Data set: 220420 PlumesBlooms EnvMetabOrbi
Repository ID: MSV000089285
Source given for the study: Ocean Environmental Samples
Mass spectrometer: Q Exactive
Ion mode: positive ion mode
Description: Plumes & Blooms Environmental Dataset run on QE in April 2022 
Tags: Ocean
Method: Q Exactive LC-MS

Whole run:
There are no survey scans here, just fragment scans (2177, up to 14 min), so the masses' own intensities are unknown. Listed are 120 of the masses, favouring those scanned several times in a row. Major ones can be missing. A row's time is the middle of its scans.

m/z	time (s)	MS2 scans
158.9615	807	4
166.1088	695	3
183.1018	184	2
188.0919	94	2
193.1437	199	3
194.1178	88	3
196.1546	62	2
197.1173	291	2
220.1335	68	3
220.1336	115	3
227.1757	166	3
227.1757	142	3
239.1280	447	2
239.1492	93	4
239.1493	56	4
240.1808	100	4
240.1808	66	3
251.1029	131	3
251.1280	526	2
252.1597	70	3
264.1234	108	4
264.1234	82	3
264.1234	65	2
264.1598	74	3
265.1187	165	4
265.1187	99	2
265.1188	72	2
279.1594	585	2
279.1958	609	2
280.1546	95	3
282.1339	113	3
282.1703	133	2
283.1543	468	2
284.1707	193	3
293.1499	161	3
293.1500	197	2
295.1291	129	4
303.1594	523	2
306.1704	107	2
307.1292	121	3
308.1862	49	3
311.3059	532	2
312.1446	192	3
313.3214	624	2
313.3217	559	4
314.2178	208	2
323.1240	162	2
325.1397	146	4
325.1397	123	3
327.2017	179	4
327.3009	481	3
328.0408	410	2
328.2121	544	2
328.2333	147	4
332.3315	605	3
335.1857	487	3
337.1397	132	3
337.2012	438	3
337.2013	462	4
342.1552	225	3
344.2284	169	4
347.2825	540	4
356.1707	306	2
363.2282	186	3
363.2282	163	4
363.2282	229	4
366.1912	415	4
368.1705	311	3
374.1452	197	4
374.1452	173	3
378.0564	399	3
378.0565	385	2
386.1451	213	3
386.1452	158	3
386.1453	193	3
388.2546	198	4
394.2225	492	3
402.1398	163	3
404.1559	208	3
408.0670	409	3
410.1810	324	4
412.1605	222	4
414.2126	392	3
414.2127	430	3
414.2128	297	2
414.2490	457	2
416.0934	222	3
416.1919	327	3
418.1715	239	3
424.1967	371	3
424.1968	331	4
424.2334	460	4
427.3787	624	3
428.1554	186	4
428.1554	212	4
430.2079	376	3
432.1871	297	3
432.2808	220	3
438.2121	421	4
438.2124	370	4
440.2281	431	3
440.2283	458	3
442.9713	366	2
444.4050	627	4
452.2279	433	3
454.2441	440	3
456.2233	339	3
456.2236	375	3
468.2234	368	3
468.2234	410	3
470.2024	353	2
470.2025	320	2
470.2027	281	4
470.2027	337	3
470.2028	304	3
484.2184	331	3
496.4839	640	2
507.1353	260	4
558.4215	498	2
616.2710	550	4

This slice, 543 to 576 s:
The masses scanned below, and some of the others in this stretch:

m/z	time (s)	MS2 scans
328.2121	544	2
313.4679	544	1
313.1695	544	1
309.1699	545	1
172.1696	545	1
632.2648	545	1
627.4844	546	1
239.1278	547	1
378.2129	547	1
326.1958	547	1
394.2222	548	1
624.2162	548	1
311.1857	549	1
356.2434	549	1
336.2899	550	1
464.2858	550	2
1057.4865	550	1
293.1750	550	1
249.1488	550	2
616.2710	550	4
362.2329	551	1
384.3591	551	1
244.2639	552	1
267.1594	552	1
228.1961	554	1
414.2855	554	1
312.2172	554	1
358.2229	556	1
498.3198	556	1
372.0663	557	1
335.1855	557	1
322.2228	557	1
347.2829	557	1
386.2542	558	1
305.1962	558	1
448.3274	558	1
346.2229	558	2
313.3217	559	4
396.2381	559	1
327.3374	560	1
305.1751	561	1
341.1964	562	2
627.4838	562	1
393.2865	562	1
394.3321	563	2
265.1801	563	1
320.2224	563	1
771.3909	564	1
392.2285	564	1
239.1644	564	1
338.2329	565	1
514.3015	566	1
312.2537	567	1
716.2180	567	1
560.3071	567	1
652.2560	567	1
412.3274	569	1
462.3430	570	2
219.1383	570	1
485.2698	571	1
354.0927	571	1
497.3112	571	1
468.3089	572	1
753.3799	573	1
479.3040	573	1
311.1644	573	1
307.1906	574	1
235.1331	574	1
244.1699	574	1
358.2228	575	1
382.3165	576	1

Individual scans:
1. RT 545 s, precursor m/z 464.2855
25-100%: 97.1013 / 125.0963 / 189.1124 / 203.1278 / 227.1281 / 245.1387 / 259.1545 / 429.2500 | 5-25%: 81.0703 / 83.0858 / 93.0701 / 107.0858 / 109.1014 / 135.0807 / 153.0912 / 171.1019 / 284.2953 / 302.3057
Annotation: C22H42NO9+; most likely C22H38O9 as [M+NH4]+. No structure assigned.
Ranked candidates for C22H38O9 [M+NH4]+: COC(=O)CCCCCCCC(=O)OCC(O)COC(=O)CCCCCCCC(=O)O (in silico) 0.05 | COC(=O)CCCCCCCC(=O)OC(CO)COC(=O)CCCCCCCC(=O)O (in silico) 0.04 | COC(=O)CCCCCCCC(=O)OCC(CO)OC(=O)CCCCCCCC(=O)O (in silico) 0.04 | not listed 0.87
Annotated peaks: 429.2500 = C22H37O8+ (H2O + NH3 lost) | 302.3057 = C18H40NO2+ | 284.2953 = C18H38NO+ | 259.1545 = C13H23O5+ | 245.1387 = C12H21O5+ | 227.1281 = C12H19O4+ | 203.1278 = C10H19O4+ | 189.1124 = C9H17O4+ | 171.1019 = C9H15O3+ | 153.0912 = C9H13O2+ | 135.0807 = C9H11O+ | 125.0963 = C8H13O+ | 109.1014 = C8H13+ | 107.0858 = C8H11+ | 97.1013 = C7H13+ | 93.0701 = C7H9+ | 83.0858 = C6H11+ | 81.0703 = C6H9+

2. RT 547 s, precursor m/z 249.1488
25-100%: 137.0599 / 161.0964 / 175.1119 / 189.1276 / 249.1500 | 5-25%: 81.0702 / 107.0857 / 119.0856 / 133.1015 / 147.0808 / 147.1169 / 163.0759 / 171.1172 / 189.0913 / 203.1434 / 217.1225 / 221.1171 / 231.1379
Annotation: The ion is C15H21O3+.
Annotated peaks: 249.1500 = C15H21O3+ precursor | 231.1379 = C15H19O2+ (H2O lost) | 221.1171 = C13H17O3+ (C2H4 lost) | 217.1225 = C14H17O2+ (CH4O lost) | 203.1434 = C14H19O+ (CH2O2 lost) | 189.1276 = C13H17O+ (C2H4O2 lost) | 189.0913 = C12H13O2+ (C3H8O lost) | 175.1119 = C12H15O+ (C3H6O2 lost) | 171.1172 = C13H15+ (C2H6O3 lost) | 163.0759 = C10H11O2+ (C5H10O lost) | 161.0964 = C11H13O+ (C4H8O2 lost) | 147.1169 = C11H15+ | 147.0808 = C10H11O+ | 137.0599 = C8H9O2+ | 133.1015 = C10H13+ | 119.0856 = C9H11+ | 107.0857 = C8H11+ | 81.0702 = C6H9+

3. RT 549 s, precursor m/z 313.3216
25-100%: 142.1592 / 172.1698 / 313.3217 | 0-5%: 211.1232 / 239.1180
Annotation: C19H41N2O+; most likely C19H40N2O as [M+H]+. No structure assigned.
Ranked candidates for C19H40N2O [M+H]+: CCCCCCCCNCCC(=O)NCCCCCCCC (in silico) 0.10 | not listed 0.90
Annotated peaks: 313.3217 = C19H41N2O+ precursor | 172.1698 = C10H22NO+ | 142.1592 = C9H20N+

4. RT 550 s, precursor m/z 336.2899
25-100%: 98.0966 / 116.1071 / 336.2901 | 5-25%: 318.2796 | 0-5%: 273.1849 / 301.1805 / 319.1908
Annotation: C21H38NO2+; most likely C21H37NO2 as [M+H]+. No structure assigned.
Annotated peaks: 336.2901 = C21H38NO2+ precursor | 318.2796 = C21H36NO+ (H2O lost) | 116.1071 = C6H14NO+ | 98.0966 = C6H12N+

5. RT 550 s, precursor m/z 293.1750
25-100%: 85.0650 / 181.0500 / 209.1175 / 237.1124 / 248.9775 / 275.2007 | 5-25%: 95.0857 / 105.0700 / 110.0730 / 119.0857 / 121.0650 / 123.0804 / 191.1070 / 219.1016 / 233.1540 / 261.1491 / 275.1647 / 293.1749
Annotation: C17H25O4+; most likely C17H24O4 as [M+H]+. No structure assigned.
Annotated peaks: 293.1749 = C17H25O4+ precursor | 275.1647 = C17H23O3+ (H2O lost) | 261.1491 = C16H21O3+ (CH4O lost) | 237.1124 = C13H17O4+ (C4H8 lost) | 233.1540 = C15H21O2+ (C2H4O2 lost) | 219.1016 = C13H15O3+ (C4H10O lost) | 209.1175 = C12H17O3+ (C5H8O lost) | 191.1070 = C12H15O2+ | 181.0500 = C9H9O4+ | 123.0804 = C8H11O+ | 121.0650 = C8H9O+ | 119.0857 = C9H11+ | 105.0700 = C8H9+ | 95.0857 = C7H11+ | 85.0650 = C5H9O+

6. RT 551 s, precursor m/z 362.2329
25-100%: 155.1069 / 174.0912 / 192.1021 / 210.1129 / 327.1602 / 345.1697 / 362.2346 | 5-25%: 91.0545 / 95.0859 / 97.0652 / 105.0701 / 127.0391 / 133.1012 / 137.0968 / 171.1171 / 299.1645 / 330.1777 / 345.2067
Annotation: The ion is C21H32NO4+.
Annotated peaks: 362.2346 = C21H32NO4+ precursor | 345.2067 = C21H29O4+ (NH3 lost) | 299.1645 = C19H23O3+ | 210.1129 = C11H16NO3+ | 192.1021 = C11H14NO2+ | 174.0912 = C11H12NO+ | 171.1171 = C13H15+ | 155.1069 = C9H15O2+ | 137.0968 = C9H13O+ | 133.1012 = C10H13+ | 127.0391 = C6H7O3+ | 105.0701 = C8H9+ | 97.0652 = C6H9O+ | 95.0859 = C7H11+ | 91.0545 = C7H7+

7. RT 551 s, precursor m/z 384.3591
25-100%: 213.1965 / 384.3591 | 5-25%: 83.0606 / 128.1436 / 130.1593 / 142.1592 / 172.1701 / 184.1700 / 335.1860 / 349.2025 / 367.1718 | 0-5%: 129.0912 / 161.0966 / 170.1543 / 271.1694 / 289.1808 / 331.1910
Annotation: Tentative composition C22H46N3O2+. This ion alone may not settle the call.
Annotated peaks: 384.3591 = C22H46N3O2+ precursor | 213.1965 = C12H25N2O+ | 184.1700 = C11H22NO+ | 172.1701 = C10H22NO+ | 170.1543 = C10H20NO+ | 161.0966 = C11H13O+ | 142.1592 = C9H20N+ | 130.1593 = C8H20N+ | 129.0912 = C7H13O2+ | 128.1436 = C8H18N+ | 83.0606 = C4H7N2+

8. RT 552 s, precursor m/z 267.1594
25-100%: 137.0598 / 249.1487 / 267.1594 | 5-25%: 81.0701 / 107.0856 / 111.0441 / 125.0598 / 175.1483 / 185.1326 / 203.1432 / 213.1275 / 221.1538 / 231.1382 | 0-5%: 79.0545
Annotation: The ion is C15H23O4+.
Annotated peaks: 267.1594 = C15H23O4+ precursor | 249.1487 = C15H21O3+ (H2O lost) | 231.1382 = C15H19O2+ (2 H2O lost) | 221.1538 = C14H21O2+ (CH2O2 lost) | 213.1275 = C15H17O+ (3 H2O lost) | 203.1432 = C14H19O+ (CH2O2 + H2O lost) | 185.1326 = C14H17+ | 175.1483 = C13H19+ (C2H4O4 lost) | 137.0598 = C8H9O2+ | 125.0598 = C7H9O2+ | 111.0441 = C6H7O2+ | 107.0856 = C8H11+ | 81.0701 = C6H9+ | 79.0545 = C6H7+

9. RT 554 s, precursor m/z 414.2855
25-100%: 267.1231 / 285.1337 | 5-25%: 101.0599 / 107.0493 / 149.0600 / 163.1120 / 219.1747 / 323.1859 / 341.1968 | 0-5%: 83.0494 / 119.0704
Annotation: The ion is C22H40NO6+. Much of the strong signal is not assigned to this ion.

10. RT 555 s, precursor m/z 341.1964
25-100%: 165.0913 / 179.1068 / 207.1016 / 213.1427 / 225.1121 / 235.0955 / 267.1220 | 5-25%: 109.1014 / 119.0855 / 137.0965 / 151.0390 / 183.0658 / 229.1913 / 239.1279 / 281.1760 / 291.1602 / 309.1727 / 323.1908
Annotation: C18H29O6+; most likely C18H28O6 as [M+H]+. No structure assigned.
Annotated peaks: 291.1602 = C17H23O4+ | 281.1760 = C16H25O4+ (C2H4O2 lost) | 239.1279 = C13H19O4+ | 225.1121 = C12H17O4+ | 207.1016 = C12H15O3+ | 183.0658 = C9H11O4+ | 179.1068 = C11H15O2+ | 165.0913 = C10H13O2+ | 151.0390 = C8H7O3+ | 137.0965 = C9H13O+ | 119.0855 = C9H11+ | 109.1014 = C8H13+

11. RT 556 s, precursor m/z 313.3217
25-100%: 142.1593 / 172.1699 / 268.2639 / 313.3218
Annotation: C19H41N2O+; most likely C19H40N2O as [M+H]+. No structure assigned.
Annotated peaks: 313.3218 = C19H41N2O+ precursor | 268.2639 = C17H34NO+ (C2H7N lost) | 172.1699 = C10H22NO+ | 142.1593 = C9H20N+

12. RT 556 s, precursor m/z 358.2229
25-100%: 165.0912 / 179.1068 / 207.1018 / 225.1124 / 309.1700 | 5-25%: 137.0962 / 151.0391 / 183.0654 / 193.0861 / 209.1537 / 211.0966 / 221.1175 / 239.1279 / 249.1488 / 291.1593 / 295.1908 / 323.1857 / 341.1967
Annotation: C18H32NO6+; most likely C18H28O6 as [M+NH4]+. No structure assigned.
Annotated peaks: 341.1967 = C18H29O6+ (NH3 lost) | 323.1857 = C18H27O5+ (H2O + NH3 lost) | 309.1700 = C17H25O5+ | 295.1908 = C17H27O4+ (CH5NO2 lost) | 291.1593 = C17H23O4+ | 249.1488 = C15H21O3+ | 239.1279 = C13H19O4+ | 225.1124 = C12H17O4+ | 211.0966 = C11H15O4+ | 209.1537 = C13H21O2+ | 193.0861 = C11H13O3+ | 183.0654 = C9H11O4+ | 179.1068 = C11H15O2+ | 165.0912 = C10H13O2+ | 151.0391 = C8H7O3+ | 137.0962 = C9H13O+

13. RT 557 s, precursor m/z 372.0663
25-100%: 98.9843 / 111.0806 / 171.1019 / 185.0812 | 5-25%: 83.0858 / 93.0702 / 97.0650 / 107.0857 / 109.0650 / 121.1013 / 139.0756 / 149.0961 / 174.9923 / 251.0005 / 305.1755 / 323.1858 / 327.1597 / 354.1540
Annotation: Small ions: 171.1019 C9H15O3+, 149.0961 C10H13O+, 139.0756 C8H11O2+, 121.1013 C9H13+, 111.0806 C7H11O+, 109.0650 C7H9O+, 107.0857 C8H11+, 97.0650 C6H9O+, 93.0702 C7H9+, 83.0858 C6H11+.

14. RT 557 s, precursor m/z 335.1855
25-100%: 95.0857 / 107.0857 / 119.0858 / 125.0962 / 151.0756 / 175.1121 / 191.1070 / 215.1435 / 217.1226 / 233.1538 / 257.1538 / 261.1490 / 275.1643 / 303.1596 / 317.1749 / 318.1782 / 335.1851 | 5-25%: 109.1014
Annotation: The ion is C19H27O5+.
Annotated peaks: 335.1851 = C19H27O5+ precursor | 317.1749 = C19H25O4+ (H2O lost) | 303.1596 = C18H23O4+ (CH4O lost) | 275.1643 = C17H23O3+ (C2H4O2 lost) | 261.1490 = C16H21O3+ (C3H6O2 lost) | 257.1538 = C17H21O2+ (C2H6O3 lost) | 233.1538 = C15H21O2+ | 217.1226 = C14H17O2+ | 215.1435 = C15H19O+ | 191.1070 = C12H15O2+ | 175.1121 = C12H15O+ | 151.0756 = C9H11O2+ | 125.0962 = C8H13O+ | 119.0858 = C9H11+ | 109.1014 = C8H13+ | 107.0857 = C8H11+ | 95.0857 = C7H11+

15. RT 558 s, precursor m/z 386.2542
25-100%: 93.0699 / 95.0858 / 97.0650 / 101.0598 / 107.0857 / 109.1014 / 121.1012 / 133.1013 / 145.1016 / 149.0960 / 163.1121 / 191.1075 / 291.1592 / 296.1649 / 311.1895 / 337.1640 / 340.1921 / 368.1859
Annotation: Tentative composition C20H36NO6+.
Annotated peaks: 291.1592 = C17H23O4+ | 191.1075 = C12H15O2+ | 163.1121 = C11H15O+ | 149.0960 = C10H13O+ | 145.1016 = C11H13+ | 133.1013 = C10H13+ | 121.1012 = C9H13+ | 109.1014 = C8H13+ | 107.0857 = C8H11+ | 101.0598 = C5H9O2+ | 97.0650 = C6H9O+ | 95.0858 = C7H11+ | 93.0699 = C7H9+

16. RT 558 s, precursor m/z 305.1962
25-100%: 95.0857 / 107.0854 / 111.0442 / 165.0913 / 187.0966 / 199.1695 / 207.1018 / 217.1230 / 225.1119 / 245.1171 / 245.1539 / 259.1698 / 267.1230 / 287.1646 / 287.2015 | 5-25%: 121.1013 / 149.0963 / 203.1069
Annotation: The ion is C15H29O6+. This ion alone may not settle the call.
Annotated peaks: 225.1119 = C12H17O4+ | 217.1230 = C14H17O2+ | 207.1018 = C12H15O3+ | 203.1069 = C13H15O2+ | 199.1695 = C12H23O2+ | 187.0966 = C9H15O4+ | 165.0913 = C10H13O2+ | 149.0963 = C10H13O+ | 121.1013 = C9H13+ | 111.0442 = C6H7O2+ | 107.0854 = C8H11+ | 95.0857 = C7H11+

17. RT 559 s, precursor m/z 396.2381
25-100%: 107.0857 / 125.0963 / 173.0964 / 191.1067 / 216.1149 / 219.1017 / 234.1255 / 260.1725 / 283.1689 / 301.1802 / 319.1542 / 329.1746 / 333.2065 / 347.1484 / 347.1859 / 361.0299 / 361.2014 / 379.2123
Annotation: C21H34NO6+; most likely C21H30O6 as [M+NH4]+. No structure assigned.
Ranked candidates for C21H30O6 [M+NH4]+: Nigakilactone a, COC1=CC(C)C2CC3OC(=O)CC4C(C)C(O)C(O)C(C2(C)C1=O)C34C 0.04 | COC1OC(O)C23C(CCC(C)(C)C12)OC(=O)C12CC(CCC13)C(C)C2=O 0.04 | C=C1C2CCC3C(C2)(C(=O)OC2CCC(C)(C)C4C(OC)OC(O)C243)C1O 0.04 | not listed 0.88
Annotated peaks: 379.2123 = C21H31O6+ (NH3 lost) | 361.2014 = C21H29O5+ (H2O + NH3 lost) | 347.1859 = C20H27O5+ | 333.2065 = C20H29O4+ (CH5NO2 lost) | 329.1746 = C20H25O4+ | 319.1542 = C18H23O5+ | 301.1802 = C19H25O3+ | 283.1689 = C19H23O2+ | 234.1255 = C14H18O3+• | 219.1017 = C13H15O3+ | 216.1149 = C14H16O2+• | 191.1067 = C12H15O2+ | 173.0964 = C12H13O+ | 125.0963 = C8H13O+ | 107.0857 = C8H11+

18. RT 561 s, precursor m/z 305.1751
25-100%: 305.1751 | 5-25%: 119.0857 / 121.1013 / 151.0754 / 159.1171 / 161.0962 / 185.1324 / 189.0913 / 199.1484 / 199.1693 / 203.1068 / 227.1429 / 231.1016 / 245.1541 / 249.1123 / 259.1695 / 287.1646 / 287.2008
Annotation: The ion is C18H25O4+.
Annotated peaks: 305.1751 = C18H25O4+ precursor | 287.1646 = C18H23O3+ (H2O lost) | 259.1695 = C17H23O2+ (CH2O2 lost) | 249.1123 = C14H17O4+ (C4H8 lost) | 245.1541 = C16H21O2+ (C2H4O2 lost) | 231.1016 = C14H15O3+ (C4H10O lost) | 227.1429 = C16H19O+ (C2H6O3 lost) | 203.1068 = C13H15O2+ | 199.1484 = C15H19+ | 189.0913 = C12H13O2+ | 185.1324 = C14H17+ | 161.0962 = C11H13O+ | 159.1171 = C12H15+ | 151.0754 = C9H11O2+ | 121.1013 = C9H13+ | 119.0857 = C9H11+

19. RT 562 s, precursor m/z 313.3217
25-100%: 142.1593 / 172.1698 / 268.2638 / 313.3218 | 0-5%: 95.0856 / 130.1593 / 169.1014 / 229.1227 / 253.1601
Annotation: C19H41N2O+; most likely C19H40N2O as [M+H]+. No structure assigned.
Annotated peaks: 313.3218 = C19H41N2O+ precursor | 268.2638 = C17H34NO+ (C2H7N lost) | 172.1698 = C10H22NO+ | 142.1593 = C9H20N+ | 130.1593 = C8H20N+ | 95.0856 = C7H11+

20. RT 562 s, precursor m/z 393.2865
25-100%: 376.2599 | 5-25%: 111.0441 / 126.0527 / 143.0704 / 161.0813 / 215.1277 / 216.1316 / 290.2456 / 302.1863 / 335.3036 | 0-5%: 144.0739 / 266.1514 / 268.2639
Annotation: Tentative composition C21H37N4O3+.
Ranked candidates for C21H33N3O3 [M+NH4]+: CC(C)(C)C(=O)Nc1cc(NC(=O)C(C)(C)C)cc(NC(=O)C(C)(C)C)c1 0.43 | not listed 0.57
Annotated peaks: 376.2599 = C21H34N3O3+ (NH3 lost) | 268.2639 = C17H34NO+ | 143.0704 = C7H11O3+ | 111.0441 = C6H7O2+

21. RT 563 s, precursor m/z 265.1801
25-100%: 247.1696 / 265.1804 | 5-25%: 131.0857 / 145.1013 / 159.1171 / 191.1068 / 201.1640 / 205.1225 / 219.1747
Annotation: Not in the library, but it fragments like parthenolide (C=C1C(=O)OC2C1CCC(C)=CCCC1(C)OC21) offset by +16.0313 = +CH4. 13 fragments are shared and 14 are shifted. Formula C16H24O3, [M+H]+. The scaffold is a hypothesis.
Annotated peaks: 265.1804 = C16H25O3+ precursor | 247.1696 = C16H23O2+ (H2O lost) | 219.1747 = C15H23O+ (CH2O2 lost) | 205.1225 = C13H17O2+ (C3H8O lost) | 201.1640 = C15H21+ (CH2O2 + H2O lost) | 191.1068 = C12H15O2+ (C4H10O lost) | 159.1171 = C12H15+ | 145.1013 = C11H13+ | 131.0857 = C10H11+

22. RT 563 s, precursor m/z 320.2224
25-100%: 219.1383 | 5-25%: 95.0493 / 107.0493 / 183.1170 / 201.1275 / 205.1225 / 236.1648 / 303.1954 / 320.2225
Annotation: The ion is C19H30NO3+.
Annotated peaks: 320.2225 = C19H30NO3+ precursor | 303.1954 = C19H27O3+ (NH3 lost) | 236.1648 = C14H22NO2+ (C5H8O lost) | 219.1383 = C14H19O2+ | 205.1225 = C13H17O2+ | 201.1275 = C14H17O+ | 107.0493 = C7H7O+ | 95.0493 = C6H7O+

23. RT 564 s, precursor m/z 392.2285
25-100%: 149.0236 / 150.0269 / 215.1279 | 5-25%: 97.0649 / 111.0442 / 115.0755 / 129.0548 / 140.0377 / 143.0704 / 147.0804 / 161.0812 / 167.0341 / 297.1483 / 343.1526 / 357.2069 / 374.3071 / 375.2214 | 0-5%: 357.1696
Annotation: C18H34NO8+; most likely C18H30O8 as [M+NH4]+. No structure assigned.
Annotated peaks: 215.1279 = C11H19O4+ | 167.0341 = C8H7O4+ | 161.0812 = C7H13O4+ | 149.0236 = C8H5O3+ | 147.0804 = C10H11O+ | 143.0704 = C7H11O3+ | 129.0548 = C6H9O3+ | 115.0755 = C6H11O2+ | 111.0442 = C6H7O2+ | 97.0649 = C6H9O+

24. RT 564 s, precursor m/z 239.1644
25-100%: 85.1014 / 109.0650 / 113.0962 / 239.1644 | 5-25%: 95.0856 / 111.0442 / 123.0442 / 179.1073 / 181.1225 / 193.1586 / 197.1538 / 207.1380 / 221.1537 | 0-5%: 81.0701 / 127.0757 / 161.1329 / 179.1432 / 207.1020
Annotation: The ion is C14H23O3+.
Annotated peaks: 239.1644 = C14H23O3+ precursor | 221.1537 = C14H21O2+ (H2O lost) | 207.1380 = C13H19O2+ (CH4O lost) | 197.1538 = C12H21O2+ (C2H2O lost) | 193.1586 = C13H21O+ (CH2O2 lost) | 181.1225 = C11H17O2+ (C3H6O lost) | 179.1432 = C12H19O+ (C2H4O2 lost) | 179.1073 = C11H15O2+ (C3H8O lost) | 161.1329 = C12H17+ (C2H6O3 lost) | 127.0757 = C7H11O2+ | 123.0442 = C7H7O2+ | 113.0962 = C7H13O+ | 111.0442 = C6H7O2+ | 109.0650 = C7H9O+ | 95.0856 = C7H11+ | 85.1014 = C6H13+ | 81.0701 = C6H9+

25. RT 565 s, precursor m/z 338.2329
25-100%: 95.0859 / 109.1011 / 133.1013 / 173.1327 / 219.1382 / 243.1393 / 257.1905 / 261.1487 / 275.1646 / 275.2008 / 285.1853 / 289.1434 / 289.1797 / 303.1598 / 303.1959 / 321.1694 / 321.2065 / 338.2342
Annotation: C19H32NO4+; most likely C19H28O4 as [M+NH4]+. No structure assigned.
Annotated peaks: 338.2342 = C19H32NO4+ precursor | 321.2065 = C19H29O4+ (NH3 lost) | 303.1959 = C19H27O3+ (H2O + NH3 lost) | 289.1797 = C18H25O3+ | 285.1853 = C19H25O2+ (2 H2O + NH3 lost) | 275.2008 = C18H27O2+ (CH5NO2 lost) | 275.1646 = C17H23O3+ | 261.1487 = C16H21O3+ | 257.1905 = C18H25O+ | 219.1382 = C14H19O2+ | 173.1327 = C13H17+ | 133.1013 = C10H13+ | 109.1011 = C8H13+ | 95.0859 = C7H11+

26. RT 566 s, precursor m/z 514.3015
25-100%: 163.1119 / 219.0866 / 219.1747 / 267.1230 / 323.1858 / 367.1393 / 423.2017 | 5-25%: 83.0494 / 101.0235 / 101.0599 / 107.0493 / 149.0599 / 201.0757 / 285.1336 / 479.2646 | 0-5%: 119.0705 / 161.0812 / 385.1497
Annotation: C26H44NO9+; most likely C26H40O9 as [M+NH4]+. No structure assigned.
Ranked candidates for C26H40O9 [M+NH4]+: CC(C)(C)c1cc(CCC(=O)OCC(CO)(CO)COC(=O)CCC(=O)O)cc(C(C)(C)C)c1O (in silico) 0.17 | not listed 0.83
Annotated peaks: 479.2646 = C26H39O8+ (H2O + NH3 lost) | 385.1497 = C18H25O9+ | 323.1858 = C18H27O5+ | 285.1336 = C14H21O6+ | 267.1230 = C14H19O5+ | 219.1747 = C15H23O+ | 219.0866 = C9H15O6+ | 201.0757 = C9H13O5+ | 163.1119 = C11H15O+ | 161.0812 = C7H13O4+ | 149.0599 = C9H9O2+ | 119.0705 = C5H11O3+ | 107.0493 = C7H7O+ | 101.0599 = C5H9O2+ | 101.0235 = C4H5O3+ | 83.0494 = C5H7O+

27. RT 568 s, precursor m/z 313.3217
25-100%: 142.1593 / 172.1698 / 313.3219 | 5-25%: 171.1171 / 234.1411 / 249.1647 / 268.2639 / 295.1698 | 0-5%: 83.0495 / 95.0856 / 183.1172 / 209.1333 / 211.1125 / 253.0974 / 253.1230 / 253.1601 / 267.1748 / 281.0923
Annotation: C19H41N2O+; most likely C19H40N2O as [M+H]+. No structure assigned.
Annotated peaks: 313.3219 = C19H41N2O+ precursor | 268.2639 = C17H34NO+ (C2H7N lost) | 172.1698 = C10H22NO+ | 142.1593 = C9H20N+ | 95.0856 = C7H11+ | 83.0495 = C5H7O+

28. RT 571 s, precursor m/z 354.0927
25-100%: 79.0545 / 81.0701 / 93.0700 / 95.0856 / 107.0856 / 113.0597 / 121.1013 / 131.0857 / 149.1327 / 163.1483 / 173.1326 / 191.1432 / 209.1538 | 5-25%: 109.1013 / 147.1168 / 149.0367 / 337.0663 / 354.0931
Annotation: Mass differences fit NH3 to 337.0663. Small ions: 149.1327 C11H17+, 147.1168 C11H15+, 131.0857 C10H11+, 121.1013 C9H13+, 113.0597 C6H9O2+, 109.1013 C8H13+, 107.0856 C8H11+, 95.0856 C7H11+, 93.0700 C7H9+, 81.0701 C6H9+, 79.0545 C6H7+. Candidate ion formulas, none certain: C17H21ClNO3S+ 0.44.

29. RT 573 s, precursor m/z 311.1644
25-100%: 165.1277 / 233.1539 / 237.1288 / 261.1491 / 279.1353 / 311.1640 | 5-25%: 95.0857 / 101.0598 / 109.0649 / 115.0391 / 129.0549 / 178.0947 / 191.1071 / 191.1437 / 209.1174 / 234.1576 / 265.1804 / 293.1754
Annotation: The ion is C20H23O3+.

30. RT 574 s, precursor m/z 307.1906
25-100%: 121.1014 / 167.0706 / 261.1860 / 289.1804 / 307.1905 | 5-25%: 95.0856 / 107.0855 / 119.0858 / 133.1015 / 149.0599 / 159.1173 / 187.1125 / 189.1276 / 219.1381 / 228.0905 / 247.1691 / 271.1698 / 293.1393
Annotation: The ion is C18H27O4+.
Annotated peaks: 307.1905 = C18H27O4+ precursor | 289.1804 = C18H25O3+ (H2O lost) | 271.1698 = C18H23O2+ (2 H2O lost) | 261.1860 = C17H25O2+ (CH2O2 lost) | 247.1691 = C16H23O2+ (C2H4O2 lost) | 219.1381 = C14H19O2+ (C4H8O2 lost) | 189.1276 = C13H17O+ | 187.1125 = C13H15O+ | 167.0706 = C9H11O3+ | 159.1173 = C12H15+ | 149.0599 = C9H9O2+ | 133.1015 = C10H13+ | 121.1014 = C9H13+ | 119.0858 = C9H11+ | 107.0855 = C8H11+ | 95.0856 = C7H11+

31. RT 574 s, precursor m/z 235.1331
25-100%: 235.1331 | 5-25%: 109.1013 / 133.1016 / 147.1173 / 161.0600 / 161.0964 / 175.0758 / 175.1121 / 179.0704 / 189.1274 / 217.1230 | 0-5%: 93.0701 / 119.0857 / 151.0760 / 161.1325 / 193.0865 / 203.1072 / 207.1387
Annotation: C14H19O3+; most likely C14H18O3 as [M+H]+. No structure assigned.
Annotated peaks: 235.1331 = C14H19O3+ precursor | 217.1230 = C14H17O2+ (H2O lost) | 207.1387 = C13H19O2+ (CO lost) | 203.1072 = C13H15O2+ (CH4O lost) | 193.0865 = C11H13O3+ (C3H6 lost) | 189.1274 = C13H17O+ (CH2O2 lost) | 179.0704 = C10H11O3+ (C4H8 lost) | 175.1121 = C12H15O+ (C2H4O2 lost) | 175.0758 = C11H11O2+ (C3H8O lost) | 161.1325 = C12H17+ (C2H2O3 lost) | 161.0964 = C11H13O+ (C3H6O2 lost) | 161.0600 = C10H9O2+ (C4H10O lost) | 151.0760 = C9H11O2+ (C5H8O lost) | 147.1173 = C11H15+ (C3H4O3 lost) | 133.1016 = C10H13+ | 119.0857 = C9H11+ | 109.1013 = C8H13+ | 93.0701 = C7H9+

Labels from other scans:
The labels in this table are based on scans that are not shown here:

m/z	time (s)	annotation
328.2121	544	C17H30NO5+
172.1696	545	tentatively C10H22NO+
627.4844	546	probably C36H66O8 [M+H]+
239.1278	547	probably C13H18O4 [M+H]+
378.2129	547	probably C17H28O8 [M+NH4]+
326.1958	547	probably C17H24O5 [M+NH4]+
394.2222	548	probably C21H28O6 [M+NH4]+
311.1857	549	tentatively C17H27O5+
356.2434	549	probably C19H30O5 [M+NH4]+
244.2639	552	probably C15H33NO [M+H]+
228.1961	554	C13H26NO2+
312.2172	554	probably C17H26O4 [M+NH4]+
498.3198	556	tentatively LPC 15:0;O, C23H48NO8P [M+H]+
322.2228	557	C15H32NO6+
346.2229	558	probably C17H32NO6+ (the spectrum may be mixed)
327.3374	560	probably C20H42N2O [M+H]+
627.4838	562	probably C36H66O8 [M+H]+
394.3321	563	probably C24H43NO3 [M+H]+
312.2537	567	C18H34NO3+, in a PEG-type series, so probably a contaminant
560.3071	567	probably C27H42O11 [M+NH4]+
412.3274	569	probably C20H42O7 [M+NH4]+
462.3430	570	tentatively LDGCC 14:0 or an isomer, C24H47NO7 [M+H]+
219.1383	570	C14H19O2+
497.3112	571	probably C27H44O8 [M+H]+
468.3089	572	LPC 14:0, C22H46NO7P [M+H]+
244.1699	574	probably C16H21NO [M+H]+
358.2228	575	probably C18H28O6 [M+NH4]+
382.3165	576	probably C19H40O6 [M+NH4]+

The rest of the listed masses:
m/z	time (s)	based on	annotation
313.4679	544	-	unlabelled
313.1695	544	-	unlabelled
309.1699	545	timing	probably [M+H]+ of the molecule that gives 326.1958 (C17H24O5)
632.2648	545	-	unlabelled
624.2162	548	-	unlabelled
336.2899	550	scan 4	probably C21H37NO2 [M+H]+
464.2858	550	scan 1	probably C22H38O9 [M+NH4]+
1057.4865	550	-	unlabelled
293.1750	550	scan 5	probably C17H24O4 [M+H]+
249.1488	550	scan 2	C15H21O3+
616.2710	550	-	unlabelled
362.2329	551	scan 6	C21H32NO4+
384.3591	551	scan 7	tentatively C22H46N3O2+
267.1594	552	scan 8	C15H23O4+
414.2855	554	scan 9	probably C22H40NO6+ (the spectrum may be mixed)
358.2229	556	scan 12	probably C18H28O6 [M+NH4]+
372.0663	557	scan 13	unlabelled
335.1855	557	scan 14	C19H27O5+
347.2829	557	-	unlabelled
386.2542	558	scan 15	tentatively C20H36NO6+
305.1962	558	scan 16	probably C15H29O6+
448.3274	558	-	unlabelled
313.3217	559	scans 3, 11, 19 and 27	probably C19H40N2O [M+H]+
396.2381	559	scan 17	probably C21H30O6 [M+NH4]+
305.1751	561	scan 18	C18H25O4+
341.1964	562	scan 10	probably C18H28O6 [M+H]+
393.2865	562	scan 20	tentatively C21H37N4O3+
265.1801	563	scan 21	probably C16H24O3 [M+H]+
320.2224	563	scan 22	C19H30NO3+
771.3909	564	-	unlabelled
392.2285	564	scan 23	probably C18H30O8 [M+NH4]+
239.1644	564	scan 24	C14H23O3+
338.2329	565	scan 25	probably C19H28O4 [M+NH4]+
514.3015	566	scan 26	probably C26H40O9 [M+NH4]+
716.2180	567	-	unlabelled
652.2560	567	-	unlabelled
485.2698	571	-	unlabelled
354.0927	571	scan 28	unlabelled
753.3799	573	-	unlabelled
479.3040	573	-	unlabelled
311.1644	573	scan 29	probably C20H23O3+
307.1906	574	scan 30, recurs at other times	C18H27O4+ (perhaps background, or a peak's tail)
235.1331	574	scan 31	probably C14H18O3 [M+H]+

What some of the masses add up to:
- At 547 s, 2 masses probably come from one molecule, C17H24O5: 326.1958 [M+NH4]+ and 309.1699 [M+H]+.